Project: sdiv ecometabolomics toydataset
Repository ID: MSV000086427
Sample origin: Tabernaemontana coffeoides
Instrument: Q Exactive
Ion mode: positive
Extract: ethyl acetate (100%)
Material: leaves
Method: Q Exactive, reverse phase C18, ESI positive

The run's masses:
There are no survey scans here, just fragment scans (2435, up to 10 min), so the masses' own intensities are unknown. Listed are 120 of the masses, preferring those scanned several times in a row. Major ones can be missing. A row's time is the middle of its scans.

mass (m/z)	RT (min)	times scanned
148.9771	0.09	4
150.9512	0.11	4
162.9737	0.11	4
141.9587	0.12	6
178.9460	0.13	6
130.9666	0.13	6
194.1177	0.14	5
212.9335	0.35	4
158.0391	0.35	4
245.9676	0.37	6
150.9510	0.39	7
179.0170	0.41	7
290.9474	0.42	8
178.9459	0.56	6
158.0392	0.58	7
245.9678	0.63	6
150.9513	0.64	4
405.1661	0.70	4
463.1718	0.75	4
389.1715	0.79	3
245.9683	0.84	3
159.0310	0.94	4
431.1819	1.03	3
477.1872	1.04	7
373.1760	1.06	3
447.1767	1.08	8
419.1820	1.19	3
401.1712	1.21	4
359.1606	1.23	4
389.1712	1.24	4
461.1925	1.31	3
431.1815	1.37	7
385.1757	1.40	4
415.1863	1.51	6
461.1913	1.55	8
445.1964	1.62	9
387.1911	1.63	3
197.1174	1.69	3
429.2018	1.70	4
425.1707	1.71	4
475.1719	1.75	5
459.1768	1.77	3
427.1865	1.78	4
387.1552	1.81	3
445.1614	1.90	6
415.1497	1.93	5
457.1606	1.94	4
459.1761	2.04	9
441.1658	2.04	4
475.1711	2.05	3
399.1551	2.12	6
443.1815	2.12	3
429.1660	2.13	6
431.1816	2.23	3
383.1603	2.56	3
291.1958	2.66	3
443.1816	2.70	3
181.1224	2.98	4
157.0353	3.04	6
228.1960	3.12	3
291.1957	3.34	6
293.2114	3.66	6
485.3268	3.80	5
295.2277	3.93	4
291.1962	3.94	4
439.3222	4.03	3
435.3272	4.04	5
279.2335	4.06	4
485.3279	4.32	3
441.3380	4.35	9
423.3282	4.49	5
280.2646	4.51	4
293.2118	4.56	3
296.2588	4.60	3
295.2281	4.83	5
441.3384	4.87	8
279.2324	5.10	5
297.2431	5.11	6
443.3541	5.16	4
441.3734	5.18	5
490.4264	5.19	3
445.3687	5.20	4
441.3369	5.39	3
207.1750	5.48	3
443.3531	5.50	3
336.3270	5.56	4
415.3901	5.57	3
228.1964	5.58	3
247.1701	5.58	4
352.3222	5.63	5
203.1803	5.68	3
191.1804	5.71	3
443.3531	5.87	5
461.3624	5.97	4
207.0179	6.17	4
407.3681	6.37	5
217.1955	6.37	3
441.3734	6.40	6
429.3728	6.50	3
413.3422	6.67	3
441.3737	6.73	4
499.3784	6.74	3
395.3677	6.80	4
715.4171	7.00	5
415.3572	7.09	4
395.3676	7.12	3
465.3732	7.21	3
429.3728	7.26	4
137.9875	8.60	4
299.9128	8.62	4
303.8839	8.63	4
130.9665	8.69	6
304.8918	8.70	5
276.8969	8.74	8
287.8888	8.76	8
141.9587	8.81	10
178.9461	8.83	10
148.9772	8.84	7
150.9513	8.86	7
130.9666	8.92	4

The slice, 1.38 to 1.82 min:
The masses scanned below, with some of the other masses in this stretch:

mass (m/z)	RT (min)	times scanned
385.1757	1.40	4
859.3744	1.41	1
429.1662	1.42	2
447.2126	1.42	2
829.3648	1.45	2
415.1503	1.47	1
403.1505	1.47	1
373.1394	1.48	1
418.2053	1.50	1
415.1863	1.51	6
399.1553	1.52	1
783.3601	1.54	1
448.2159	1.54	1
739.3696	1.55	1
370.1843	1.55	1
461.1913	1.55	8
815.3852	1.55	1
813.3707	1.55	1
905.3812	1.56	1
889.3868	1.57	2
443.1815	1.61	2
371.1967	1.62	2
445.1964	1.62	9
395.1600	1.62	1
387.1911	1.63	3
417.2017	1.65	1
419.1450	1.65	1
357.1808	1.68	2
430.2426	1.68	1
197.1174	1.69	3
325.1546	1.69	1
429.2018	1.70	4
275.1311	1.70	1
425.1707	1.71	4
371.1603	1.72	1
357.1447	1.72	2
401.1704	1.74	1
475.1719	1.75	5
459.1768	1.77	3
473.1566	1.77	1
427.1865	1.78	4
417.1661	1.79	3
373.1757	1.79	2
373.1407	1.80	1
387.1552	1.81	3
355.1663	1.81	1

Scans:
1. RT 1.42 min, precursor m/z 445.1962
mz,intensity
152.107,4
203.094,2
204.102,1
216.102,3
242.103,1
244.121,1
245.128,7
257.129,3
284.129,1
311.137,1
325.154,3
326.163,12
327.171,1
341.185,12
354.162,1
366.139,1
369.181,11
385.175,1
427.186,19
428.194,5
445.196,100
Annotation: Composition C23H29N2O7+; not identified further.
Fragment ions: 152.107 C9H14NO+ | 203.094 C12H13NO2+• | 204.102 C12H14NO2+ | 216.102 C13H14NO2+ | 245.128 C14H17N2O2+ | 257.129 C15H17N2O2+ | 284.129 C17H18NO3+ | 326.163 C16H24NO6+ | 327.171 C19H23N2O3+ | 369.181 C21H25N2O4+ (loss of C2H4O3) | 427.186 C23H27N2O6+ (loss of H2O) | 428.194 C23H28N2O6+• | 445.196 C23H29N2O7+ (precursor)

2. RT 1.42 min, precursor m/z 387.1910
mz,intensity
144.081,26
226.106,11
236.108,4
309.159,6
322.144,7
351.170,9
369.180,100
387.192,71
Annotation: Likely formula C21H26N2O5 ([M+H]+, ion C21H27N2O5+).
Fragment ions: 144.081 C10H10N+ | 309.159 C19H21N2O2+ (loss of C2H6O3) | 322.144 C20H20NO3+ | 351.170 C21H23N2O3+ (loss of 2 H2O) | 369.180 C21H25N2O4+ (loss of H2O) | 387.192 C21H27N2O5+ (precursor)

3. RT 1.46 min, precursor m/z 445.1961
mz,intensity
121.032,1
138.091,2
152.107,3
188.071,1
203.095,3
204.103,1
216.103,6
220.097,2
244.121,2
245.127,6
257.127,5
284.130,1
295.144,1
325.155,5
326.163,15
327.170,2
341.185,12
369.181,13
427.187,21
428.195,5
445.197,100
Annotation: Composition C23H29N2O7+; not identified further.
Fragment ions: 138.091 C8H12NO+ | 152.107 C9H14NO+ | 188.071 C11H10NO2+ | 203.095 C12H13NO2+• | 204.103 C12H14NO2+ | 216.103 C13H14NO2+ | 220.097 C12H14NO3+ | 244.121 C11H18NO5+ | 257.127 C12H19NO5+• | 284.130 C17H18NO3+ | 325.155 C19H21N2O3+ | 326.163 C16H24NO6+ | 327.170 C19H23N2O3+ | 369.181 C21H25N2O4+ (loss of C2H4O3) | 427.187 C23H27N2O6+ (loss of H2O) | 428.195 C23H28N2O6+• | 445.197 C23H29N2O7+ (precursor)

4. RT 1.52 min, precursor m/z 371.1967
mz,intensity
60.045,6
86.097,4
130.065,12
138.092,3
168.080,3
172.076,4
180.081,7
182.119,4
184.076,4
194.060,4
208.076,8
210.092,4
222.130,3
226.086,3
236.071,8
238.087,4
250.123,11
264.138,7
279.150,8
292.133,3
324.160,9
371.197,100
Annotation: Tentative formulas, best first: C21H27N2O4+, score 0.54. The first would be C21H26N2O4 as [M+H]+. If C21H27N2O4+: peaks explained: 324.160 C20H22NO3+, 292.133 C19H18NO2+, 279.150 C18H19N2O+, 264.138 C18H18NO+, 250.123 C17H16NO+, 238.087 C15H12NO2+, 226.086 C14H12NO2+, 222.130 C16H16N+, 210.092 C14H12NO+, 208.076 C14H10NO+, 194.060 C13H8NO+, 184.076 C12H10NO+, 182.119 C10H16NO2+, 180.081 C13H10N+, 172.076 C11H10NO+, 138.092 C8H12NO+, 130.065 C9H8N+, 86.097 C5H12N+, 60.045 C2H6NO+. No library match. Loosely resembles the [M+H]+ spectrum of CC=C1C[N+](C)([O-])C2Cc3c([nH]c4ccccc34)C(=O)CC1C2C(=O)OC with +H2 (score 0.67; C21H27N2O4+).

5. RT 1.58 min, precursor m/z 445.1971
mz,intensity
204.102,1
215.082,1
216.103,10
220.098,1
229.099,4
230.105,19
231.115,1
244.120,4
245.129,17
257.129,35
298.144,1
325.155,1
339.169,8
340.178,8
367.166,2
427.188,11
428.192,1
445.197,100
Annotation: Likely formula C23H28N2O7 ([M+H]+, ion C23H29N2O7+).
Fragment ions: 215.082 C12H11N2O2+ | 216.103 C13H14NO2+ | 229.099 C13H13N2O2+ | 230.105 C10H16NO5+ | 244.120 C11H18NO5+ | 245.129 C14H17N2O2+ | 257.129 C15H17N2O2+ | 298.144 C18H20NO3+ | 339.169 C17H25NO6+• | 340.178 C17H26NO6+ | 367.166 C21H23N2O4+ (loss of C2H6O3) | 427.188 C23H27N2O6+ (loss of H2O) | 445.197 C23H29N2O7+ (precursor)

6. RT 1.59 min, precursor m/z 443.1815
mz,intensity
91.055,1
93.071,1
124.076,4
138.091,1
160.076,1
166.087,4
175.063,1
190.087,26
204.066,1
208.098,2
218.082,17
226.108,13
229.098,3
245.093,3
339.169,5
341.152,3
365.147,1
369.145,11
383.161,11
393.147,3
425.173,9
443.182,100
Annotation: Likely formula C23H26N2O7 ([M+H]+, ion C23H27N2O7+).
Fragment ions: 91.055 C7H7+ | 93.071 C7H9+ | 124.076 C7H10NO+ | 138.091 C8H12NO+ | 160.076 C10H10NO+ | 166.087 C9H12NO2+ | 190.087 C11H12NO2+ | 204.066 C11H10NO3+ | 208.098 C11H14NO3+ | 218.082 C12H12NO3+ | 226.108 C11H16NO4+ | 229.098 C13H13N2O2+ | 245.093 C13H13N2O3+ | 341.152 C19H21N2O4+ | 369.145 C20H21N2O5+ (loss of C3H6O2) | 383.161 C21H23N2O5+ (loss of C2H4O2) | 393.147 C22H21N2O5+ | 425.173 C23H25N2O6+ (loss of H2O) | 443.182 C23H27N2O7+ (precursor)

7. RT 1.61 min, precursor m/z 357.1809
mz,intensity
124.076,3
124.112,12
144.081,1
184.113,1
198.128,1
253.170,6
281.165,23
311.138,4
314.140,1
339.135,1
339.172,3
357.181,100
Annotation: Likely formula C20H24N2O4 ([M+H]+, ion C20H25N2O4+).
Fragment ions: 124.076 C7H10NO+ | 124.112 C8H14N+ | 144.081 C10H10N+ | 253.170 C17H21N2+ | 281.165 C18H21N2O+ (loss of C2H4O3) | 311.138 C18H19N2O3+ (loss of C2H6O) | 339.172 C20H23N2O3+ (loss of H2O) | 357.181 C20H25N2O4+ (precursor)

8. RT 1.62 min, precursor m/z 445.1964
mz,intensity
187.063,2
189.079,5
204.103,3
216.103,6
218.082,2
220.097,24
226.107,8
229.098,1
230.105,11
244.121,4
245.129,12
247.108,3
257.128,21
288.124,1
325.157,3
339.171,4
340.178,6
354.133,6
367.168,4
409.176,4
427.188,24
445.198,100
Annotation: Likely formula C23H28N2O7 ([M+H]+, ion C23H29N2O7+).
Fragment ions: 189.079 C11H11NO2+• | 204.103 C12H14NO2+ | 216.103 C13H14NO2+ | 218.082 C12H12NO3+ | 220.097 C12H14NO3+ | 226.107 C11H16NO4+ | 229.098 C13H13N2O2+ | 230.105 C10H16NO5+ | 244.121 C14H16N2O2+• | 245.129 C14H17N2O2+ | 247.108 C13H15N2O3+ | 257.128 C15H17N2O2+ | 288.124 C16H18NO4+ | 325.157 C19H21N2O3+ | 339.171 C20H23N2O3+ | 340.178 C17H26NO6+ | 354.133 C20H20NO5+ (loss of C3H9NO2) | 367.168 C21H23N2O4+ (loss of C2H6O3) | 409.176 C23H25N2O5+ (loss of 2 H2O) | 427.188 C23H27N2O6+ (loss of H2O) | 445.198 C23H29N2O7+ (precursor)

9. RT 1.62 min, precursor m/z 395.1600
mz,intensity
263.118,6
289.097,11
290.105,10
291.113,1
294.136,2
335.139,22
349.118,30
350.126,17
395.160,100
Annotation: Mass differences fit C2H6O to 349.118, C2H4O2 to 335.139, C5H8O4 to 263.118. Tentative formulas, best first: C22H23N2O5+, score 0.65. The first would be C22H22N2O5 as [M+H]+. If C22H23N2O5+: fragments: 349.118 C20H17N2O4+, 335.139 C20H19N2O3+, 291.113 C18H15N2O2+, 290.105 C15H16NO5+, 263.118 C17H15N2O+. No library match.

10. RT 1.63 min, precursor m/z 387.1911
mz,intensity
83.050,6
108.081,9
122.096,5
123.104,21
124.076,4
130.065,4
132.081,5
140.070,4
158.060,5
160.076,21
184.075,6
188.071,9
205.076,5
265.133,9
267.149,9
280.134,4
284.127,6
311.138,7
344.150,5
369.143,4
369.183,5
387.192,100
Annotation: Likely formula C21H26N2O5 ([M+H]+, ion C21H27N2O5+).
Fragment ions: 83.050 C5H7O+ | 108.081 C7H10N+ | 122.096 C8H12N+ | 124.076 C7H10NO+ | 130.065 C9H8N+ | 132.081 C9H10N+ | 140.070 C7H10NO2+ | 158.060 C10H8NO+ | 160.076 C10H10NO+ | 184.075 C12H10NO+ | 188.071 C11H10NO2+ | 205.076 C14H9N2+ | 265.133 C17H17N2O+ | 267.149 C17H19N2O+ | 280.134 C18H18NO2+ | 311.138 C18H19N2O3+ (loss of C3H8O2) | 344.150 C19H22NO5+ (loss of C2H5N) | 369.183 C21H25N2O4+ (loss of H2O) | 387.192 C21H27N2O5+ (precursor)
Candidates for C21H26N2O5 [M+H]+, with the chance of each: COC(=O)C1C(O)OC(C)C2CN3CCC4(C(=O)Nc5ccccc54)C3CC21, p=0.13 | other, p=0.87

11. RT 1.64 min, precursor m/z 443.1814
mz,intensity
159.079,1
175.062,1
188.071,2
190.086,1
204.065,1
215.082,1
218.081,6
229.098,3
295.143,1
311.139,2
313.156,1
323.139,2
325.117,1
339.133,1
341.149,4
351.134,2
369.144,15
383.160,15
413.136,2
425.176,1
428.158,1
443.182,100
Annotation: Likely formula C23H26N2O7 ([M+H]+, ion C23H27N2O7+).
Fragment ions: 175.062 C7H11O5+ | 188.071 C11H10NO2+ | 190.086 C11H12NO2+ | 204.065 C11H10NO3+ | 218.081 C12H12NO3+ | 229.098 C13H13N2O2+ | 311.139 C18H19N2O3+ | 313.156 C18H21N2O3+ | 323.139 C19H19N2O3+ | 351.134 C20H19N2O4+ (loss of C3H8O3) | 369.144 C20H21N2O5+ (loss of C3H6O2) | 383.160 C21H23N2O5+ (loss of C2H4O2) | 413.136 C21H21N2O7+ (loss of C2H6) | 443.182 C23H27N2O7+ (precursor)
Candidates for C23H26N2O7 [M+H]+, with the chance of each: COC(=O)C12CCC34CC(=O)C5CN(C(=O)CC3O)C4C51c1ccc(OC)c(OC)c1N2, p=0.08 | CCC12CC(O)(C(=O)OC)C3=Nc4cc(OC)c(OC)cc4C34CCN(C(=O)C3OC31)C42 (in silico), p=0.04 | other, p=0.88

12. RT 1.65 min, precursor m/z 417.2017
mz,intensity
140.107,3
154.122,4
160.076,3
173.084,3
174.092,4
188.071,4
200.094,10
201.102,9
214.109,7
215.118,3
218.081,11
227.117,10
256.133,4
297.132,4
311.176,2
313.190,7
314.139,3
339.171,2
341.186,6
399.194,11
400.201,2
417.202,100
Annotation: Likely formula C22H28N2O6 ([M+H]+, ion C22H29N2O6+).
Fragment ions: 140.107 C8H14NO+ | 160.076 C10H10NO+ | 173.084 C11H11NO+• | 174.092 C11H12NO+ | 188.071 C11H10NO2+ | 200.094 C12H12N2O+• | 201.102 C12H13N2O+ | 214.109 C10H16NO4+ | 215.118 C13H15N2O+ | 218.081 C12H12NO3+ | 227.117 C14H15N2O+ | 256.133 C16H18NO2+ | 311.176 C19H23N2O2+ | 314.139 C18H20NO4+ | 339.171 C20H23N2O3+ (loss of C2H6O3) | 341.186 C20H25N2O3+ (loss of C2H4O3) | 399.194 C22H27N2O5+ (loss of H2O) | 400.201 C22H28N2O5+• | 417.202 C22H29N2O6+ (precursor)

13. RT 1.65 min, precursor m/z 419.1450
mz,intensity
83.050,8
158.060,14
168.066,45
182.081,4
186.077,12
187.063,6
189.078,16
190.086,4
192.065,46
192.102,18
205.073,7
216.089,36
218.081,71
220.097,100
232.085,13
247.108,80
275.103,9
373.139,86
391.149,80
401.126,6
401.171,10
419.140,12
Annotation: Mass differences fit CO to 391.149, CH2O2 to 373.139. Tentative formulas, best first: C20H23N2O8+, score 0.82. The first would be C20H22N2O8 as [M+H]+. If C20H23N2O8+: fragments: 391.149 C19H23N2O7+, 373.139 C19H21N2O6+, 275.103 C14H15N2O4+, 247.108 C13H15N2O3+, 220.097 C12H14NO3+, 218.081 C12H12NO3+, 216.089 C9H14NO5+, 192.102 C11H14NO2+, 192.065 C10H10NO3+, 190.086 C11H12NO2+, 186.077 C8H12NO4+, 182.081 C9H12NO3+, 168.066 C8H10NO3+, 158.060 C10H8NO+, 83.050 C5H7O+. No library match.

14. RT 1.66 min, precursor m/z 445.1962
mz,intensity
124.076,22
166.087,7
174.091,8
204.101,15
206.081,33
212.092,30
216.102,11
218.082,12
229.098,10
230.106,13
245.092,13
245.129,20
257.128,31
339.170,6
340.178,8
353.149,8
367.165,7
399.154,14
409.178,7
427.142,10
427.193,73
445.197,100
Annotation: Likely formula C23H28N2O7 ([M+H]+, ion C23H29N2O7+). This scan alone may not settle the call.
Fragment ions: 124.076 C7H10NO+ | 166.087 C9H12NO2+ | 174.091 C11H12NO+ | 206.081 C11H12NO3+ | 212.092 C10H14NO4+ | 216.102 C13H14NO2+ | 218.082 C12H12NO3+ | 229.098 C13H13N2O2+ | 230.106 C13H14N2O2+• | 245.092 C13H13N2O3+ | 245.129 C14H17N2O2+ | 257.128 C15H17N2O2+ | 339.170 C20H23N2O3+ | 340.178 C17H26NO6+ | 353.149 C20H21N2O4+ (loss of C3H8O3) | 367.165 C21H23N2O4+ (loss of C2H6O3) | 399.154 C21H23N2O6+ (loss of C2H6O) | 409.178 C23H25N2O5+ (loss of 2 H2O) | 445.197 C23H29N2O7+ (precursor)
Candidates for C23H28N2O7 [M+H]+, with the chance of each: COC(=O)N1c2c(O)cccc2C23CC[N+]4([O-])CCCC5(CCC12C(O)(C(=O)OC)C5)C34 (in silico), p=0.11 | COC(=O)N1c2ccc(O)cc2C23CC[N+]4([O-])CCCC5(CCC12C(O)(C(=O)OC)C5)C34 (in silico), p=0.03 | other, p=0.86

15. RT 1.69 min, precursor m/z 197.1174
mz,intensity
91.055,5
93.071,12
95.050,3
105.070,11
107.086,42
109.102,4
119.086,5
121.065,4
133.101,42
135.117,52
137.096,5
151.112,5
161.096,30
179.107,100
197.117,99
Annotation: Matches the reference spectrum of Loliolide. Formula C11H16O3, ion [M+H]+, structure CC1(C)CC(O)CC2(C)OC(=O)C=C12.
Fragment ions: 91.055 C7H7+ | 93.071 C7H9+ | 95.050 C6H7O+ | 105.070 C8H9+ (loss of C3H8O3) | 107.086 C8H11+ (loss of C3H6O3) | 109.102 C8H13+ (loss of C3H4O3) | 119.086 C9H11+ (loss of C2H6O3) | 121.065 C8H9O+ (loss of C3H8O2) | 133.101 C10H13+ (loss of CH2O2 + H2O) | 135.117 C10H15+ (loss of CH2O3) | 137.096 C9H13O+ (loss of C2H4O2) | 151.112 C10H15O+ (loss of CH2O2) | 161.096 C11H13O+ (loss of 2 H2O) | 179.107 C11H15O2+ (loss of H2O) | 197.117 C11H17O3+ (precursor)

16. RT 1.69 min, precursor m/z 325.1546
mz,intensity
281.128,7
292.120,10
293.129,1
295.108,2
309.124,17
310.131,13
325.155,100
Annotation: Likely formula C19H20N2O3 ([M+H]+, ion C19H21N2O3+).
Fragment ions: 281.128 C17H17N2O2+ (loss of C2H4O) | 292.120 C18H16N2O2+• | 293.129 C18H17N2O2+ (loss of CH4O) | 295.108 C17H15N2O3+ (loss of C2H6) | 309.124 C18H17N2O3+ (loss of CH4) | 310.131 C18H18N2O3+• | 325.155 C19H21N2O3+ (precursor)

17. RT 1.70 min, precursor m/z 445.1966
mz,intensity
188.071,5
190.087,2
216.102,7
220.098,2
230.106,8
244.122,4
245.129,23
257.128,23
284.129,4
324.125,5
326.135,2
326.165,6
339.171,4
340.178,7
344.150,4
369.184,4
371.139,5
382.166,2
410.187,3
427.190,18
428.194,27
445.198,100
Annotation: Likely formula C23H28N2O7 ([M+H]+, ion C23H29N2O7+).
Fragment ions: 188.071 C11H10NO2+ | 190.087 C11H12NO2+ | 216.102 C13H14NO2+ | 220.098 C12H14NO3+ | 230.106 C13H14N2O2+• | 244.122 C14H16N2O2+• | 245.129 C14H17N2O2+ | 257.128 C15H17N2O2+ | 284.129 C17H18NO3+ | 324.125 C19H18NO4+ | 326.165 C19H22N2O3+• | 339.171 C20H23N2O3+ | 340.178 C17H26NO6+ | 344.150 C19H22NO5+ | 369.184 C21H25N2O4+ (loss of C2H4O3) | 382.166 C22H24NO5+ (loss of CH5NO2) | 410.187 C23H26N2O5+• | 427.190 C23H27N2O6+ (loss of H2O) | 428.194 C23H28N2O6+• | 445.198 C23H29N2O7+ (precursor)

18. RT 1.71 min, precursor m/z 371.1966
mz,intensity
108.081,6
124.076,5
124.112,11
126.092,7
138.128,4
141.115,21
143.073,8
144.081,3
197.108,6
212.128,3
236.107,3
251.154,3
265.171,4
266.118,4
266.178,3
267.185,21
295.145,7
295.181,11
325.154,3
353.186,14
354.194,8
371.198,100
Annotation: Ion formula probably C21H27N2O4+.
Fragment ions: 108.081 C7H10N+ | 124.076 C7H10NO+ | 124.112 C8H14N+ | 126.092 C7H12NO+ | 138.128 C9H16N+ | 143.073 C10H9N+• | 144.081 C10H10N+ | 197.108 C13H13N2+ | 212.128 C11H18NO3+ | 236.107 C16H14NO+ | 251.154 C17H19N2+ | 265.171 C18H21N2+ | 266.118 C17H16NO2+ | 266.178 C15H24NO3+ | 267.185 C18H23N2+ | 295.145 C18H19N2O2+ (loss of C3H8O2) | 295.181 C19H23N2O+ (loss of C2H4O3) | 353.186 C21H25N2O3+ (loss of H2O) | 354.194 C21H26N2O3+• | 371.198 C21H27N2O4+ (precursor)

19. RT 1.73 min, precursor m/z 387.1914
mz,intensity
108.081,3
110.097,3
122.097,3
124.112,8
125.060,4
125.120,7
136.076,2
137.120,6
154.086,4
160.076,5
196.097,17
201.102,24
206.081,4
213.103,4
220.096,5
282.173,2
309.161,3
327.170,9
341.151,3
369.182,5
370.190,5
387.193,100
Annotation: Likely formula C21H26N2O5 ([M+H]+, ion C21H27N2O5+).
Fragment ions: 108.081 C7H10N+ | 110.097 C7H12N+ | 122.097 C8H12N+ | 124.112 C8H14N+ | 125.060 C7H9O2+ | 136.076 C8H10NO+ | 160.076 C10H10NO+ | 196.097 C10H14NO3+ | 201.102 C12H13N2O+ | 206.081 C11H12NO3+ | 213.103 C13H13N2O+ | 220.096 C12H14NO3+ | 309.161 C19H21N2O2+ (loss of C2H6O3) | 327.170 C19H23N2O3+ (loss of C2H4O2) | 341.151 C19H21N2O4+ (loss of C2H6O) | 369.182 C21H25N2O4+ (loss of H2O) | 370.190 C21H26N2O4+• | 387.193 C21H27N2O5+ (precursor)
Candidates, with the chance of each: COC(=O)C1C(O)OC(C)C2CN3CCC4(C(=O)Nc5ccccc54)C3CC21 as [M+H]+, p=0.15 | COc1cc2c(cc1O)C1(OC)Cc3ccc4c(c3C1N(C)CC2)OCO4 as [M+NH4]+, p=0.05 | other, p=0.80

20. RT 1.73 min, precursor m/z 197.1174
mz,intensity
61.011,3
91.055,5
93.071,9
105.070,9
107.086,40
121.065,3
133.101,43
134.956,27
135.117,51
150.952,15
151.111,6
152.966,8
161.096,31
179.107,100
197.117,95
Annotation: Neutral formula C11H16O3 ([M+H]+); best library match Loliolide, SMILES CC1(C)CC(O)CC2(C)OC(=O)C=C12.
Fragment ions: 91.055 C7H7+ | 93.071 C7H9+ | 105.070 C8H9+ (loss of C3H8O3) | 107.086 C8H11+ (loss of C3H6O3) | 121.065 C8H9O+ (loss of C3H8O2) | 133.101 C10H13+ (loss of CH2O2 + H2O) | 135.117 C10H15+ (loss of CH2O3) | 151.111 C10H15O+ (loss of CH2O2) | 161.096 C11H13O+ (loss of 2 H2O) | 179.107 C11H15O2+ (loss of H2O) | 197.117 C11H17O3+ (precursor)

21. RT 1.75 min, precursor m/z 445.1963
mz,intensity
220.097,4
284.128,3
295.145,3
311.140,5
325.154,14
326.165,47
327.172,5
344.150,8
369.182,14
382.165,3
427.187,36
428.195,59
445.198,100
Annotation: Likely formula C23H28N2O7 ([M+H]+, ion C23H29N2O7+).
Fragment ions: 220.097 C12H14NO3+ | 284.128 C17H18NO3+ | 295.145 C18H19N2O2+ | 311.140 C18H19N2O3+ | 325.154 C19H21N2O3+ | 326.165 C19H22N2O3+• | 327.172 C19H23N2O3+ | 344.150 C19H22NO5+ | 369.182 C21H25N2O4+ (loss of C2H4O3) | 382.165 C22H24NO5+ (loss of CH5NO2) | 427.187 C23H27N2O6+ (loss of H2O) | 428.195 C23H28N2O6+• | 445.198 C23H29N2O7+ (precursor)
Candidates for C23H28N2O7 [M+H]+, with the chance of each: COC(=O)N1c2c(O)cccc2C23CC[N+]4([O-])CCCC5(CCC12C(O)(C(=O)OC)C5)C34 (in silico), p=0.12 | COC(=O)N1c2ccc(O)cc2C23CC[N+]4([O-])CCCC5(CCC12C(O)(C(=O)OC)C5)C34 (in silico), p=0.04 | other, p=0.84

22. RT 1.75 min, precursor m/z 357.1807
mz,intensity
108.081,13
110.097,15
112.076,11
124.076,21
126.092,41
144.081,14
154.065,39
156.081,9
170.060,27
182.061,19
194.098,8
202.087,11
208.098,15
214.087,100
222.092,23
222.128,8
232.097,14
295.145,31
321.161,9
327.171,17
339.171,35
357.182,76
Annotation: [M+H]+, C20H24N2O4, C1C[N+]2([O-])CC(=CC)C1C(CO)(C(=O)OC)c1[nH]c3ccccc3c1C2, vallesamine N-oxide [level 2].
Fragment ions: 108.081 C7H10N+ | 110.097 C7H12N+ | 112.076 C6H10NO+ | 124.076 C7H10NO+ | 126.092 C7H12NO+ | 144.081 C10H10N+ | 154.065 C11H8N+ | 156.081 C11H10N+ | 170.060 C11H8NO+ | 182.061 C12H8NO+ | 202.087 C12H12NO2+ | 208.098 C11H14NO3+ | 214.087 C13H12NO2+ | 222.092 C15H12NO+ | 222.128 C16H16N+ | 232.097 C13H14NO3+ | 295.145 C18H19N2O2+ (loss of C2H6O2) | 321.161 C20H21N2O2+ (loss of 2 H2O) | 327.171 C19H23N2O3+ (loss of CH2O) | 339.171 C20H23N2O3+ (loss of H2O) | 357.182 C20H25N2O4+ (precursor)

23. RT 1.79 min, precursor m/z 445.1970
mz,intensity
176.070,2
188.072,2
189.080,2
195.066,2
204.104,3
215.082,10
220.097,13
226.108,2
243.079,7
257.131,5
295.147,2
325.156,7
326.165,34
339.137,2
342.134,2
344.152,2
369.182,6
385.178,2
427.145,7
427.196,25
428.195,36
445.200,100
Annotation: Ion formula probably C23H29N2O7+.
Fragment ions: 176.070 C10H10NO2+ | 188.072 C11H10NO2+ | 195.066 C10H11O4+ | 204.104 C12H14NO2+ | 215.082 C12H11N2O2+ | 220.097 C12H14NO3+ | 226.108 C11H16NO4+ | 243.079 C13H11N2O3+ | 257.131 C15H17N2O2+ | 295.147 C18H19N2O2+ | 325.156 C19H21N2O3+ | 326.165 C19H22N2O3+• | 339.137 C19H19N2O4+ | 342.134 C19H20NO5+ | 344.152 C19H22NO5+ | 369.182 C21H25N2O4+ (loss of C2H4O3) | 385.178 C21H25N2O5+ (loss of C2H4O2) | 428.195 C23H28N2O6+• | 445.200 C23H29N2O7+ (precursor)

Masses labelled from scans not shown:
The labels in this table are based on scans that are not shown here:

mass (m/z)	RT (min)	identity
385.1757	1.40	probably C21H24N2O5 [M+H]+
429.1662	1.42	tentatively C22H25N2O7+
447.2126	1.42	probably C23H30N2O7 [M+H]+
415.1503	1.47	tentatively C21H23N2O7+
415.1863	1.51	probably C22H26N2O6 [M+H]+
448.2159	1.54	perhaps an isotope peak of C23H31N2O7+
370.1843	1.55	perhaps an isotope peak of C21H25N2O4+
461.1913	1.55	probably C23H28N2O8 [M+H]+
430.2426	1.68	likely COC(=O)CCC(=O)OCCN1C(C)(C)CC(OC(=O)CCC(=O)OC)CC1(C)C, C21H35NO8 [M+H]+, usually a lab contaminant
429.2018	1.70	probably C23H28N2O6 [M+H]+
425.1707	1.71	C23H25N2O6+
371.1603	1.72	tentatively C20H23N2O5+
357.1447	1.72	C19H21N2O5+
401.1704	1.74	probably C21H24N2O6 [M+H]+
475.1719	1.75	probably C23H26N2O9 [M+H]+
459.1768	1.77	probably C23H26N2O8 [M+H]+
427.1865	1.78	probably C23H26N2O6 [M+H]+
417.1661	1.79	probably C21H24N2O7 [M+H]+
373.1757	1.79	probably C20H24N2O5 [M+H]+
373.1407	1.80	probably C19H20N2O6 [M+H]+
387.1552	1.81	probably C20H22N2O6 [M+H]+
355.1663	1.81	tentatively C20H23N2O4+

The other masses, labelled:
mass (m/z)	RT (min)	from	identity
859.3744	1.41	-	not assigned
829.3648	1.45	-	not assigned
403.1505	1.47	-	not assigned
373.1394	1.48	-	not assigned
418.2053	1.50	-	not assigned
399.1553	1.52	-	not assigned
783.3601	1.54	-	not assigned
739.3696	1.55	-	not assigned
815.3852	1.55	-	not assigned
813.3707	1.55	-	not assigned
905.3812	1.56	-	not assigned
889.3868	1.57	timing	probably [2M+H]+ of the molecule that gives 445.1964 (C23H28N2O7)
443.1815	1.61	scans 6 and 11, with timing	probably [M+H-H2O]+ of the molecule that gives 461.1913 (C23H28N2O8)
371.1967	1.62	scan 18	tentatively C21H27N2O4+
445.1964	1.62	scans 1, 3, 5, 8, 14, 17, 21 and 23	probably C23H28N2O7 [M+H]+
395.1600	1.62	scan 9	not assigned
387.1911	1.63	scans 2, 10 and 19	probably C21H26N2O5 [M+H]+
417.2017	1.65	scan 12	probably C22H28N2O6 [M+H]+
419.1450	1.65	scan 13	not assigned
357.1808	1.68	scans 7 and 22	putatively vallesamine N-oxide, C20H24N2O4 [M+H]+
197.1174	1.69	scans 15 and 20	putatively Loliolide, C11H16O3 [M+H]+
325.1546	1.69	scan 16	probably C19H20N2O3 [M+H]+
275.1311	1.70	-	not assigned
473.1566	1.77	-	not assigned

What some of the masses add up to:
- At 1.55 min, 2 masses probably come from one molecule, C23H28N2O8: 461.1913 [M+H]+ and 443.1815 [M+H-H2O]+.
- At 1.62 min, 2 masses probably come from one molecule, C23H28N2O7: 445.1964 [M+H]+ and 889.3868 [2M+H]+.